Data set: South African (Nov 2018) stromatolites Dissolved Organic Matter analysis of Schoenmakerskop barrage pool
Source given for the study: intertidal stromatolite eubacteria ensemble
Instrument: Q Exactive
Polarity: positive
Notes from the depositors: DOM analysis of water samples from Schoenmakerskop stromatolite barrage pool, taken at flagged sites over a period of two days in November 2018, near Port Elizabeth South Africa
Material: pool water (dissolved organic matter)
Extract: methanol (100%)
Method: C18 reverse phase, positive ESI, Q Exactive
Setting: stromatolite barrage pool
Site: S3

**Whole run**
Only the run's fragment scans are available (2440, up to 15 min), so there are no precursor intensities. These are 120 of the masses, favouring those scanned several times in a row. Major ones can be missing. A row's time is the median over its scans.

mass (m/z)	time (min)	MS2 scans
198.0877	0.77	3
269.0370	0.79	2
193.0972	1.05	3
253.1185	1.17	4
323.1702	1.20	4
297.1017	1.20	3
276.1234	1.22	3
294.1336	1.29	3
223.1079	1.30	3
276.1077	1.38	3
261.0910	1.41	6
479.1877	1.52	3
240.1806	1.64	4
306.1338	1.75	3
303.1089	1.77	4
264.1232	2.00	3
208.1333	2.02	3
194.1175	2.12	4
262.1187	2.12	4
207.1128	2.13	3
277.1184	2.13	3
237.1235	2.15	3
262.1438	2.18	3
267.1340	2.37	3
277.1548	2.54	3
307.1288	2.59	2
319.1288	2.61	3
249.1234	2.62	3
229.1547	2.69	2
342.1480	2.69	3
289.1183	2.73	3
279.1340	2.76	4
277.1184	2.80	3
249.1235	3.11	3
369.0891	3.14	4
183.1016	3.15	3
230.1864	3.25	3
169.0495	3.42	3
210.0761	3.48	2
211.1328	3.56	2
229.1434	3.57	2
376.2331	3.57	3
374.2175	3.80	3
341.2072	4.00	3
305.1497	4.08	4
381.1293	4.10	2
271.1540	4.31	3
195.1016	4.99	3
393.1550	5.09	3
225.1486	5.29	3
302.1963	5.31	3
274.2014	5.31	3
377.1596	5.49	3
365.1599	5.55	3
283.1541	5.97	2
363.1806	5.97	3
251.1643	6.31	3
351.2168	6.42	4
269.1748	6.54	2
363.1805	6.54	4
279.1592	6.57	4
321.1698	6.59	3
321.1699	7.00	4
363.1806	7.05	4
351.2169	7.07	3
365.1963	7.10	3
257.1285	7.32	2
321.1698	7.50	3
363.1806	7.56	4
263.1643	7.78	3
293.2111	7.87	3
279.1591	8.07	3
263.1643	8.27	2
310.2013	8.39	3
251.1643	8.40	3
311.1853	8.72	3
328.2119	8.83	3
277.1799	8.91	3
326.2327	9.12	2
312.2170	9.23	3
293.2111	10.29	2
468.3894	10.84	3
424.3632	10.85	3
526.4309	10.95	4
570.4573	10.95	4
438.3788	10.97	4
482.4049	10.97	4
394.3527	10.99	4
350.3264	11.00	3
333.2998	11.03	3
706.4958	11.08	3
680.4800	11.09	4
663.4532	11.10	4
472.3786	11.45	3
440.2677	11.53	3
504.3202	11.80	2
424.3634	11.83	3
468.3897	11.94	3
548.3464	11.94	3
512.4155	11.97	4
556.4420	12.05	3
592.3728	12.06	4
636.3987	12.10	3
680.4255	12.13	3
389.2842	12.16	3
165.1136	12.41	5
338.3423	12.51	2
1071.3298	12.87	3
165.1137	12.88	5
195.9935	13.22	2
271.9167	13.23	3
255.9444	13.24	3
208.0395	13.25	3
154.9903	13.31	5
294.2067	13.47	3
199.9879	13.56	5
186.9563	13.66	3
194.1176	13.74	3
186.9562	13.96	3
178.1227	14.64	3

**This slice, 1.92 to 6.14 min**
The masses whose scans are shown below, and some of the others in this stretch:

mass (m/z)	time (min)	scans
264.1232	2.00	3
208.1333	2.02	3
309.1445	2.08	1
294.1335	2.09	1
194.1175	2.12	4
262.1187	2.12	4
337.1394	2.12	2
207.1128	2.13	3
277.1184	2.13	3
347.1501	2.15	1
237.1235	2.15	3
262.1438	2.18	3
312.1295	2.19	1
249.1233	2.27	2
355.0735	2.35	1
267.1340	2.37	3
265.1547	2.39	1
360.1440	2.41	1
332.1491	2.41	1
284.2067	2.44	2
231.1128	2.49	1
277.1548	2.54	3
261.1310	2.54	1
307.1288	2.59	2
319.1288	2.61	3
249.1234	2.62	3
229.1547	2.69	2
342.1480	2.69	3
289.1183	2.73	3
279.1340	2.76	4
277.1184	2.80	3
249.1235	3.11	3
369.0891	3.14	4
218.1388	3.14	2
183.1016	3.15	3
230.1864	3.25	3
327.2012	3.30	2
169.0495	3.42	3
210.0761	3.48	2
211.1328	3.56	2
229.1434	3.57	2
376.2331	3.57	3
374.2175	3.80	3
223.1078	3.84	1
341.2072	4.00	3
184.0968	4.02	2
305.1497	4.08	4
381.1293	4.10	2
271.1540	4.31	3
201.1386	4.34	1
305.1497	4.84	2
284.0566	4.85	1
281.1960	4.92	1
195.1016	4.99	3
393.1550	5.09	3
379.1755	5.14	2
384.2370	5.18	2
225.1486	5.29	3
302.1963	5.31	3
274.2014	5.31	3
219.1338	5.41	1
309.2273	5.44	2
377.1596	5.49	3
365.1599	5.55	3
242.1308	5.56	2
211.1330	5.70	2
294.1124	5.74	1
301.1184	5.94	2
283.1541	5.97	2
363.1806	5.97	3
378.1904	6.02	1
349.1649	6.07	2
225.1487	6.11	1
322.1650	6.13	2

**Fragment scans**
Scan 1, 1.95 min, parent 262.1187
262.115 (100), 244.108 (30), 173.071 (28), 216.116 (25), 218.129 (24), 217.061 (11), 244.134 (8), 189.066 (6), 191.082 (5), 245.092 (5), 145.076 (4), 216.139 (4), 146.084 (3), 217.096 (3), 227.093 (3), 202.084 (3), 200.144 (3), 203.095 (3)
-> Ion C13H16N3O3+, likely [M+H]+ of C13H15N3O3; structure open. (p = 0.79).
Peak formulas, by exact mass: 245.092 C13H13N2O3+ | 244.108 C13H14N3O2+ | 218.129 C12H16N3O+ | 217.061 C11H9N2O3+ | 191.082 C10H11N2O2+ | 189.066 C10H9N2O2+ | 173.071 C10H9N2O+ | 146.084 C9H10N2+• | 145.076 C9H9N2+

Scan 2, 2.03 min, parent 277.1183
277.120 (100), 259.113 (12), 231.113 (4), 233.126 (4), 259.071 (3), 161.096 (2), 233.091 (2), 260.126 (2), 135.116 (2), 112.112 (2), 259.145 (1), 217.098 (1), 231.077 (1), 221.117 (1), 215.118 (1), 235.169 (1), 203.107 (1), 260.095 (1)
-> Mass differences fit CH2O2 to 231.113, C2H4O2 to 217.098. Fragments with one fitting formula: 135.116 C10H15+, 112.112 C7H14N+. No confident formula. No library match.

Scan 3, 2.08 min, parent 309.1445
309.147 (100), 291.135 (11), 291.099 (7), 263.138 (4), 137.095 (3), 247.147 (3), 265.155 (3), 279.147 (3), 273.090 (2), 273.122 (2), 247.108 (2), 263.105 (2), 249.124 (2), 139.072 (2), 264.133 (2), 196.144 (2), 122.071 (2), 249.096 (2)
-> Mass differences fit CO2 to 265.155, C2H4O2 to 249.124. Fragments with one fitting formula: 122.071 C6H8N3+. No confident formula. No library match.

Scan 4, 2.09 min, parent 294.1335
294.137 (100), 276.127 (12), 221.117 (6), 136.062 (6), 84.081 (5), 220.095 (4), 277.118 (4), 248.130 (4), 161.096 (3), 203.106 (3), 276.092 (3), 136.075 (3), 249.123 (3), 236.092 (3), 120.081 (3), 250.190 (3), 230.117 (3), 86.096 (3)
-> Mass differences fit CH2O2 + H2O to 230.117. Fragments with one fitting formula: 136.075 C8H10NO+, 136.062 C5H6N5+, 120.081 C8H10N+, 86.096 C5H12N+, 84.081 C5H10N+. Possible markers: 136.075 (tyrosine immonium), 136.062 (protonated adenine), 120.081 (phenylalanine immonium). No confident formula. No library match.

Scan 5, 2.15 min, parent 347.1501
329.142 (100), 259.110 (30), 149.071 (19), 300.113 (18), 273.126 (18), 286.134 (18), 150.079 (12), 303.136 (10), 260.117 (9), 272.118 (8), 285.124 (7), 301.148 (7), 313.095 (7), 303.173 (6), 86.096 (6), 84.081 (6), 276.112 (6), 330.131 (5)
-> Fragments with one fitting formula: 86.096 C5H12N+, 84.081 C5H10N+. No confident formula. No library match.

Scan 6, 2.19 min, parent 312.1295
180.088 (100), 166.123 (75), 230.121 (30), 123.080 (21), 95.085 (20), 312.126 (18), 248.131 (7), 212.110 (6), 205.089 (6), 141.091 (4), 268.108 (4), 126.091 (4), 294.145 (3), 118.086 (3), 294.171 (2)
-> Mass differences fit C5H8O4 to 180.088. Fragments with one fitting formula: 95.085 C7H11+. Candidate ion formulas, none certain: C12H26NO4S2+ 0.10. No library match.

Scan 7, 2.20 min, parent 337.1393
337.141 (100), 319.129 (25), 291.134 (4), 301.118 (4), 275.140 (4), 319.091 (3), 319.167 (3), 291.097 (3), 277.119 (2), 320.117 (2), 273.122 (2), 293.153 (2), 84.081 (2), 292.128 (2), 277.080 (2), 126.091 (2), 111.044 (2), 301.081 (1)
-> Ion C16H21N2O6+, likely [M+H]+ of C16H20N2O6; structure open. (p = 0.75).
Peak formulas, by exact mass: 337.141 precursor | 319.129 C16H19N2O5+ | 301.118 C16H17N2O4+ | 291.134 C15H19N2O4+ | 291.097 C14H15N2O5+ | 273.122 C15H17N2O3+ | 126.091 C7H12NO+ | 111.044 C6H7O2+ | 84.081 C5H10N+

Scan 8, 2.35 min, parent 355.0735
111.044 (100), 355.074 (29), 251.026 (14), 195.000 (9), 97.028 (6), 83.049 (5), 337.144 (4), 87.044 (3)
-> Fragments with one fitting formula: 111.044 C6H7O2+, 97.028 C5H5O2+. Candidate ion formulas, none certain: C9H15N4O11+ 0.48. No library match.

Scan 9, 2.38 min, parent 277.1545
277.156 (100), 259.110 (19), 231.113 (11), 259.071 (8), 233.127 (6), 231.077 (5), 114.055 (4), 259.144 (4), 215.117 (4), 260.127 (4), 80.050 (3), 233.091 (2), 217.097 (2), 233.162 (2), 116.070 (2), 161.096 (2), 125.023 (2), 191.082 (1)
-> Ion formula probably C15H21N2O3+. This spectrum alone may not be enough to confirm it.

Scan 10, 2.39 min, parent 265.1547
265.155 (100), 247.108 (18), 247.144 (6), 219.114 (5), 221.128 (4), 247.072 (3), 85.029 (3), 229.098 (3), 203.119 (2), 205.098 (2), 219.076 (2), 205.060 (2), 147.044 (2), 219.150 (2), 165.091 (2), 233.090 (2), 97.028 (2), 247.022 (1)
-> Ion formula probably C14H21N2O3+.

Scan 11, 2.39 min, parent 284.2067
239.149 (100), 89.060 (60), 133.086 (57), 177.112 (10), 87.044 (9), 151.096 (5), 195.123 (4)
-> Tentatively 3,6,9,12,15-Pentaoxaheptadecan-1-ol, CCOCCOCCOCCOCCOCCO (C12H26O6, [M+NH4]+). (p = 0.55).
Peak formulas, by exact mass: 239.149 C10H23O6+ | 195.123 C8H19O5+ | 151.096 C6H15O4+ | 133.086 C6H13O3+ | 89.060 C4H9O2+ | 87.044 C4H7O2+
Ranked candidates for C12H26O6 [M+NH4]+: 3,6,9,12,15-Pentaoxaheptadecan-1-ol, CCOCCOCCOCCOCCOCCO 55% | none of these 45%

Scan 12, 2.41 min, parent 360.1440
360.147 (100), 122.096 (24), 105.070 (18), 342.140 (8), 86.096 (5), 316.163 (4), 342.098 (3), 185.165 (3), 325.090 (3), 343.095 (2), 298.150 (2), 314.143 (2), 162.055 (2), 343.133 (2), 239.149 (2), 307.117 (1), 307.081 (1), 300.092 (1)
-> Fragments with one fitting formula: 122.096 C8H12N+, 105.070 C8H9+, 86.096 C5H12N+. Possible markers: 86.096 (leucine or isoleucine immonium). No confident formula. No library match.

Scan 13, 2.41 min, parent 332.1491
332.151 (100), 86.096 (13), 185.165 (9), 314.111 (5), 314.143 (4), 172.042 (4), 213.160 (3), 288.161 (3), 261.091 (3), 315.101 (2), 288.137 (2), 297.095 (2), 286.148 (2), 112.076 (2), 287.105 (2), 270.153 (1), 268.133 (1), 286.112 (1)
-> Mass differences fit CH2O2 + H2O to 268.133. Fragments with one fitting formula: 112.076 C6H10NO+, 86.096 C5H12N+. Possible markers: 86.096 (leucine or isoleucine immonium). No confident formula. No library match.

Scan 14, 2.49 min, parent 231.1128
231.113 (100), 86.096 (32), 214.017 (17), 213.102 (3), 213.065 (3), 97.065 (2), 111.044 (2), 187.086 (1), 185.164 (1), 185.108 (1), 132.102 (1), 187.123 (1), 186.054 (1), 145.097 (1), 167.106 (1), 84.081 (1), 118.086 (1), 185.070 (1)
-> Ion formula probably C13H15N2O2+.

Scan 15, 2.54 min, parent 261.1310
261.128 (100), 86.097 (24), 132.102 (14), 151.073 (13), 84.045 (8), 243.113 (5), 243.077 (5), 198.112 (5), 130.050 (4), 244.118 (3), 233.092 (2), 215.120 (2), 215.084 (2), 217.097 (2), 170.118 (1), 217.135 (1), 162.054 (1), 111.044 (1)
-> Fragments with one fitting formula: 132.102 C6H14NO2+, 86.097 C5H12N+, 84.045 C4H6NO+. Possible markers: 86.097 (leucine or isoleucine immonium), 84.045 (glutamate or glutamine fragment). No confident formula. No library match.

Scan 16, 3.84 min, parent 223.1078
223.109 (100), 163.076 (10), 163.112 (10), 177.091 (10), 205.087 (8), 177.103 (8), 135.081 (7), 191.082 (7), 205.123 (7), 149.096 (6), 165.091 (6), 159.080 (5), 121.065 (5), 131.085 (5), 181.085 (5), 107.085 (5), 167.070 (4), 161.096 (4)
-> Ion C11H15N2O3+, likely [M+H]+ of C11H14N2O3; structure open. (p = 0.77).
Peak formulas, by exact mass: 223.109 precursor | 191.082 C10H11N2O2+ | 167.070 C9H11O3+ | 165.091 C10H13O2+ | 163.076 C10H11O2+ | 149.096 C10H13O+ | 135.081 C9H11O+ | 131.085 C10H11+ | 121.065 C8H9O+ | 107.085 C8H11+

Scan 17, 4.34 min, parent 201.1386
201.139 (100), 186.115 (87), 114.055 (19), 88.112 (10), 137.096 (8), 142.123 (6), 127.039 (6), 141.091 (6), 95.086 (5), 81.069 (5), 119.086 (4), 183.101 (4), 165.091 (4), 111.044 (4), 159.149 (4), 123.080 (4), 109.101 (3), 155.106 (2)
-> Ion C13H17N2+, likely [M+H]+ of C13H16N2; structure open. (p = 0.89).
Peak formulas, by exact mass: 201.139 precursor | 186.115 C12H14N2+• | 119.086 C9H11+ | 95.086 C7H11+ | 81.069 C6H9+

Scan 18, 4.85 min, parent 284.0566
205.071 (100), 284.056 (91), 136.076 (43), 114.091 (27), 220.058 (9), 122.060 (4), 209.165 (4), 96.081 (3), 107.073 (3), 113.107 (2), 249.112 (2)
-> Ion C10H13F3NO3S+, likely [M+H]+ of C10H12F3NO3S; structure open. (p = 0.99).
Peak formulas, by exact mass: 284.056 precursor | 220.058 C9H9F3NO2+ | 205.071 C9H10F3NO+• | 136.076 C8H10NO+ | 122.060 C7H8NO+ | 114.091 C6H12NO+
Ranked candidates for C10H12F3NO3S [M+H]+: Cc1c(OCC(F)(F)F)ccnc1CS(C)(=O)=O 18% | none of these 82%

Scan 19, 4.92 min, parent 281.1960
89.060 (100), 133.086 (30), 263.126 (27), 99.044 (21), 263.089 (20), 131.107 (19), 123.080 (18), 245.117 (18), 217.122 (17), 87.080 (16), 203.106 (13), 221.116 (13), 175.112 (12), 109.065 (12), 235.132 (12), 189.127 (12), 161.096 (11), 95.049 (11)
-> Ion C13H29O6+, likely [M+H]+ of C13H28O6; structure open. (p = 0.99).
Peak formulas, by exact mass: 133.086 C6H13O3+ | 131.107 C7H15O2+ | 123.080 C8H11O+ | 109.065 C7H9O+ | 99.044 C5H7O2+ | 95.049 C6H7O+ | 89.060 C4H9O2+ | 87.080 C5H11O+
Ranked candidates for C13H28O6 [M+H]+: 2-[2-[2-[2-(2-propoxyethoxy)ethoxy]ethoxy]ethoxy]ethanol, CCCOCCOCCOCCOCCOCCO 21% | none of these 79%

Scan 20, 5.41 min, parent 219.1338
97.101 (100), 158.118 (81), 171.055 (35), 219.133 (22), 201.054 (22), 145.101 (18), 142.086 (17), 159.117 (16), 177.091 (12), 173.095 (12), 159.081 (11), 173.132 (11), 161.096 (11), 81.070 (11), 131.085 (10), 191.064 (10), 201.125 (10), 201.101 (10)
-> [M+H]+ of C9H18N2O4; a weak lead is Meprobamate, CCCC(C)(COC(N)=O)COC(N)=O or something close to it. (p = 0.69).
Peak formulas, by exact mass: 219.133 precursor | 158.118 C8H16NO2+ | 142.086 C7H12NO2+ | 97.101 C7H13+ | 81.070 C6H9+
Ranked candidates for C9H18N2O4 [M+H]+: Meprobamate, CCCC(C)(COC(N)=O)COC(N)=O 25% | none of these 75%

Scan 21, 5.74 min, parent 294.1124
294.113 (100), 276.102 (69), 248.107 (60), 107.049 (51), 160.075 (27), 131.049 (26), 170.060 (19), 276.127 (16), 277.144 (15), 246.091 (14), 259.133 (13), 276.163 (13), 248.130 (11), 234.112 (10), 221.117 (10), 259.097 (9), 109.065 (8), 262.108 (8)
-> Composition C18H16NO3+; not identified further. (p = 1.00).
Peak formulas, by exact mass: 294.113 precursor | 276.102 C18H14NO2+ | 248.107 C17H14NO+ | 246.091 C17H12NO+ | 170.060 C11H8NO+ | 160.075 C10H10NO+ | 131.049 C9H7O+ | 109.065 C7H9O+ | 107.049 C7H7O+
Ranked candidates for C18H15NO3 [M+H]+: O=C(Cc1ccc(O)cc1)C(=O)Cc1c[nH]c2ccccc12 (in silico) 16% | none of these 84%

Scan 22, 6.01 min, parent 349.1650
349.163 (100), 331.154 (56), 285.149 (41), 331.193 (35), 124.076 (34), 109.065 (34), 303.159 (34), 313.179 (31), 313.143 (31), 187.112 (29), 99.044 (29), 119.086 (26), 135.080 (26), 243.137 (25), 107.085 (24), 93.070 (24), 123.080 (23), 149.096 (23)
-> Composition C19H25O6+; not identified further. (p = 1.00).
Peak formulas, by exact mass: 349.163 precursor | 331.154 C19H23O5+ | 313.143 C19H21O4+ | 303.159 C18H23O4+ | 285.149 C18H21O3+ | 243.137 C16H19O2+ | 187.112 C13H15O+ | 149.096 C10H13O+ | 135.080 C9H11O+ | 123.080 C8H11O+ | 119.086 C9H11+ | 109.065 C7H9O+ | 107.085 C8H11+ | 99.044 C5H7O2+ | 93.070 C7H9+
Ranked candidates for C19H24O6 [M+H]+: Abyssomicin I, CC1CCC(=O)C2=C3OC4(C)C(C)CC3(OC2=O)C(C=CC1O)C4O 14% | Abybetaomicin H, CC1CC(C)C(=O)C2=C3OC4C(C)CC3(OC2=O)C(CCC1=O)C4O 8% | none of these 78%

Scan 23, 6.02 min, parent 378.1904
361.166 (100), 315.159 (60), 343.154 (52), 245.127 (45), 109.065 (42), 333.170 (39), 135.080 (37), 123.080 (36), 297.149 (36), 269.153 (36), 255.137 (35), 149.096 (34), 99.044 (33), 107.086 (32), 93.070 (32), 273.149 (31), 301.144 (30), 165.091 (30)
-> Ion formula probably C20H28NO6+. (p = 0.81).
Peak formulas, by exact mass: 343.154 C20H23O5+ | 333.170 C19H25O5+ | 315.159 C19H23O4+ | 301.144 C18H21O4+ | 297.149 C19H21O3+ | 273.149 C17H21O3+ | 269.153 C18H21O2+ | 255.137 C17H19O2+ | 165.091 C10H13O2+ | 149.096 C10H13O+ | 135.080 C9H11O+ | 123.080 C8H11O+ | 109.065 C7H9O+ | 107.086 C8H11+ | 99.044 C5H7O2+ | 93.070 C7H9+

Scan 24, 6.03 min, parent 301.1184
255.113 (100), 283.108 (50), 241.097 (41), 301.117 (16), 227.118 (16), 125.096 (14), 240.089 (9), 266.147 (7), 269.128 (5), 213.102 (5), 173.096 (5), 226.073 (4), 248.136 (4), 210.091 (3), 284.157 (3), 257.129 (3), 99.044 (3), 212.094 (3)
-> Composition C16H17N2O4+; not identified further. (p = 1.00).
Peak formulas, by exact mass: 301.117 precursor | 283.108 C16H15N2O3+ | 255.113 C15H15N2O2+ | 241.097 C14H13N2O2+ | 227.118 C14H15N2O+ | 213.102 C13H13N2O+ | 173.096 C12H13O+ | 125.096 C8H13O+

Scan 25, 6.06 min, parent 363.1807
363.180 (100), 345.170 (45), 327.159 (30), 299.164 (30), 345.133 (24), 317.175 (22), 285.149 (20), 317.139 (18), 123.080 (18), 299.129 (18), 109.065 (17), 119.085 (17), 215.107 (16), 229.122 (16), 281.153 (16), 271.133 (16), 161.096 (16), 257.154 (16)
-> Composition C20H27O6+; not identified further. (p = 1.00).
Peak formulas, by exact mass: 363.180 precursor | 345.170 C20H25O5+ | 327.159 C20H23O4+ | 317.175 C19H25O4+ | 317.139 C18H21O5+ | 299.164 C19H23O3+ | 285.149 C18H21O3+ | 281.153 C19H21O2+ | 271.133 C17H19O3+ | 257.154 C17H21O2+ | 229.122 C15H17O2+ | 215.107 C14H15O2+ | 161.096 C11H13O+ | 123.080 C8H11O+ | 119.085 C9H11+ | 109.065 C7H9O+

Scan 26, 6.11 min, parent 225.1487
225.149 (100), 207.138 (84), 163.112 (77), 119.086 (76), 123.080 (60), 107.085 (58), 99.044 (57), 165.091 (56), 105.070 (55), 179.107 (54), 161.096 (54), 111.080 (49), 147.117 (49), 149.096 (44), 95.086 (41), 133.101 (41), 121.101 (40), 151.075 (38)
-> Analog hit: Walleminone | C=C1CC(O)C(O)C(C)C(=O)CC2C1CC2(C)C | [M+H]+ | delta -28.0313 | -C2H4. Formula C13H20O3, [M+H]+. Treat the relationship as a lead only.
Peak formulas, by exact mass: 225.149 precursor | 207.138 C13H19O2+ | 179.107 C11H15O2+ | 165.091 C10H13O2+ | 163.112 C11H15O+ | 161.096 C11H13O+ | 151.075 C9H11O2+ | 149.096 C10H13O+ | 147.117 C11H15+ | 133.101 C10H13+ | 123.080 C8H11O+ | 119.086 C9H11+ | 111.080 C7H11O+ | 107.085 C8H11+ | 105.070 C8H9+ | 99.044 C5H7O2+ | 95.086 C7H11+

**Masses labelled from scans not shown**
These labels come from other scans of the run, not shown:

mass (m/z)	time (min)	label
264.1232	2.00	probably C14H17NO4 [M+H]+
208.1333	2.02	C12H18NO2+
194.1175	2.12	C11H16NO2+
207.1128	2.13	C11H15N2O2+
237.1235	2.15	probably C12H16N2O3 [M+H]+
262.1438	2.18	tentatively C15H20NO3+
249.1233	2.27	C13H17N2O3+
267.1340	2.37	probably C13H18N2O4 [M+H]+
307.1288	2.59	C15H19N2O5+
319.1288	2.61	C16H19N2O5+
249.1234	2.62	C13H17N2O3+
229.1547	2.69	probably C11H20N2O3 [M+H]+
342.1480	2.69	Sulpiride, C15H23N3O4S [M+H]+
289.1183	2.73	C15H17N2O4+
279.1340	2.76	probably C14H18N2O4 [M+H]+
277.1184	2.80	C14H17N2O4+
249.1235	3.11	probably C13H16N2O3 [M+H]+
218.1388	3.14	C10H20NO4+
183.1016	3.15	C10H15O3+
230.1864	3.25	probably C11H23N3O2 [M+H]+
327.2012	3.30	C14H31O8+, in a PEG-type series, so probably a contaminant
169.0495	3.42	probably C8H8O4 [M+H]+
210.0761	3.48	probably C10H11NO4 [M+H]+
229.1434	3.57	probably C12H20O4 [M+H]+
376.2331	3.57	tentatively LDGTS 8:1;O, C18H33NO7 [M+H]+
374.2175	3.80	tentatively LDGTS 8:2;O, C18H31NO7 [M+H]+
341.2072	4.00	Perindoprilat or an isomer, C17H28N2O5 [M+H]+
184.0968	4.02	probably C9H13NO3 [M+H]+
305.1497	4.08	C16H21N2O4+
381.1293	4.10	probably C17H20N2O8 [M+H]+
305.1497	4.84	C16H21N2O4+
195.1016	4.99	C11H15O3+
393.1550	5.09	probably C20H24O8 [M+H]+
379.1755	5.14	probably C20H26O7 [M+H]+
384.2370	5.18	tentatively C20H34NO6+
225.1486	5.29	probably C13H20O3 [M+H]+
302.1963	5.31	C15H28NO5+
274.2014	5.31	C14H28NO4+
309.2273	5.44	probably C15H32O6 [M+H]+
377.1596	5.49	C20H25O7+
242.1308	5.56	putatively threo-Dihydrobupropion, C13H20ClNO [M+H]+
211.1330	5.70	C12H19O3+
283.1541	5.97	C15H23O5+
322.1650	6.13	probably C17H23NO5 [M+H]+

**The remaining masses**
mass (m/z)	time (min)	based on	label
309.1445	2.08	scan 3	no label
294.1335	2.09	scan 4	no label
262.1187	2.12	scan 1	probably C13H15N3O3 [M+H]+
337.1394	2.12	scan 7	probably C16H20N2O6 [M+H]+
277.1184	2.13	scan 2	no label
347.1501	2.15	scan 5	no label
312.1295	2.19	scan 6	no label
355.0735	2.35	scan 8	no label
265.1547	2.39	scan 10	tentatively C14H21N2O3+
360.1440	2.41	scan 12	no label
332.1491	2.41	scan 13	no label
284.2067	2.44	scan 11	tentatively 3,6,9,12,15-Pentaoxaheptadecan-1-ol, C12H26O6 [M+NH4]+, usually a lab contaminant
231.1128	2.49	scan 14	tentatively C13H15N2O2+
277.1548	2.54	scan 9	tentatively C15H21N2O3+
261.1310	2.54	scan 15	no label
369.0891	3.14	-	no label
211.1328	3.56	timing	probably [M+H-H2O]+ of the molecule that gives 229.1434 (C12H20O4)
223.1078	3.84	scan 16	probably C11H14N2O3 [M+H]+
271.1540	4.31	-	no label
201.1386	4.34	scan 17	probably C13H16N2 [M+H]+
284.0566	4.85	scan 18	probably C10H12F3NO3S [M+H]+
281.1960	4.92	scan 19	probably C13H28O6 [M+H]+
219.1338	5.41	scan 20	tentatively Meprobamate or an isomer, C9H18N2O4 [M+H]+
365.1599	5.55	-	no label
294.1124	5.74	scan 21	C18H16NO3+
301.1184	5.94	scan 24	C16H17N2O4+
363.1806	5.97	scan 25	C20H27O6+
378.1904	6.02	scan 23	tentatively C20H28NO6+
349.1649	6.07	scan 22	C19H25O6+
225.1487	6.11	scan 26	probably C13H20O3 [M+H]+

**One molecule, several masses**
- At 3.57 min, 2 masses probably come from one molecule, C12H20O4: 229.1434 [M+H]+ and 211.1328 [M+H-H2O]+.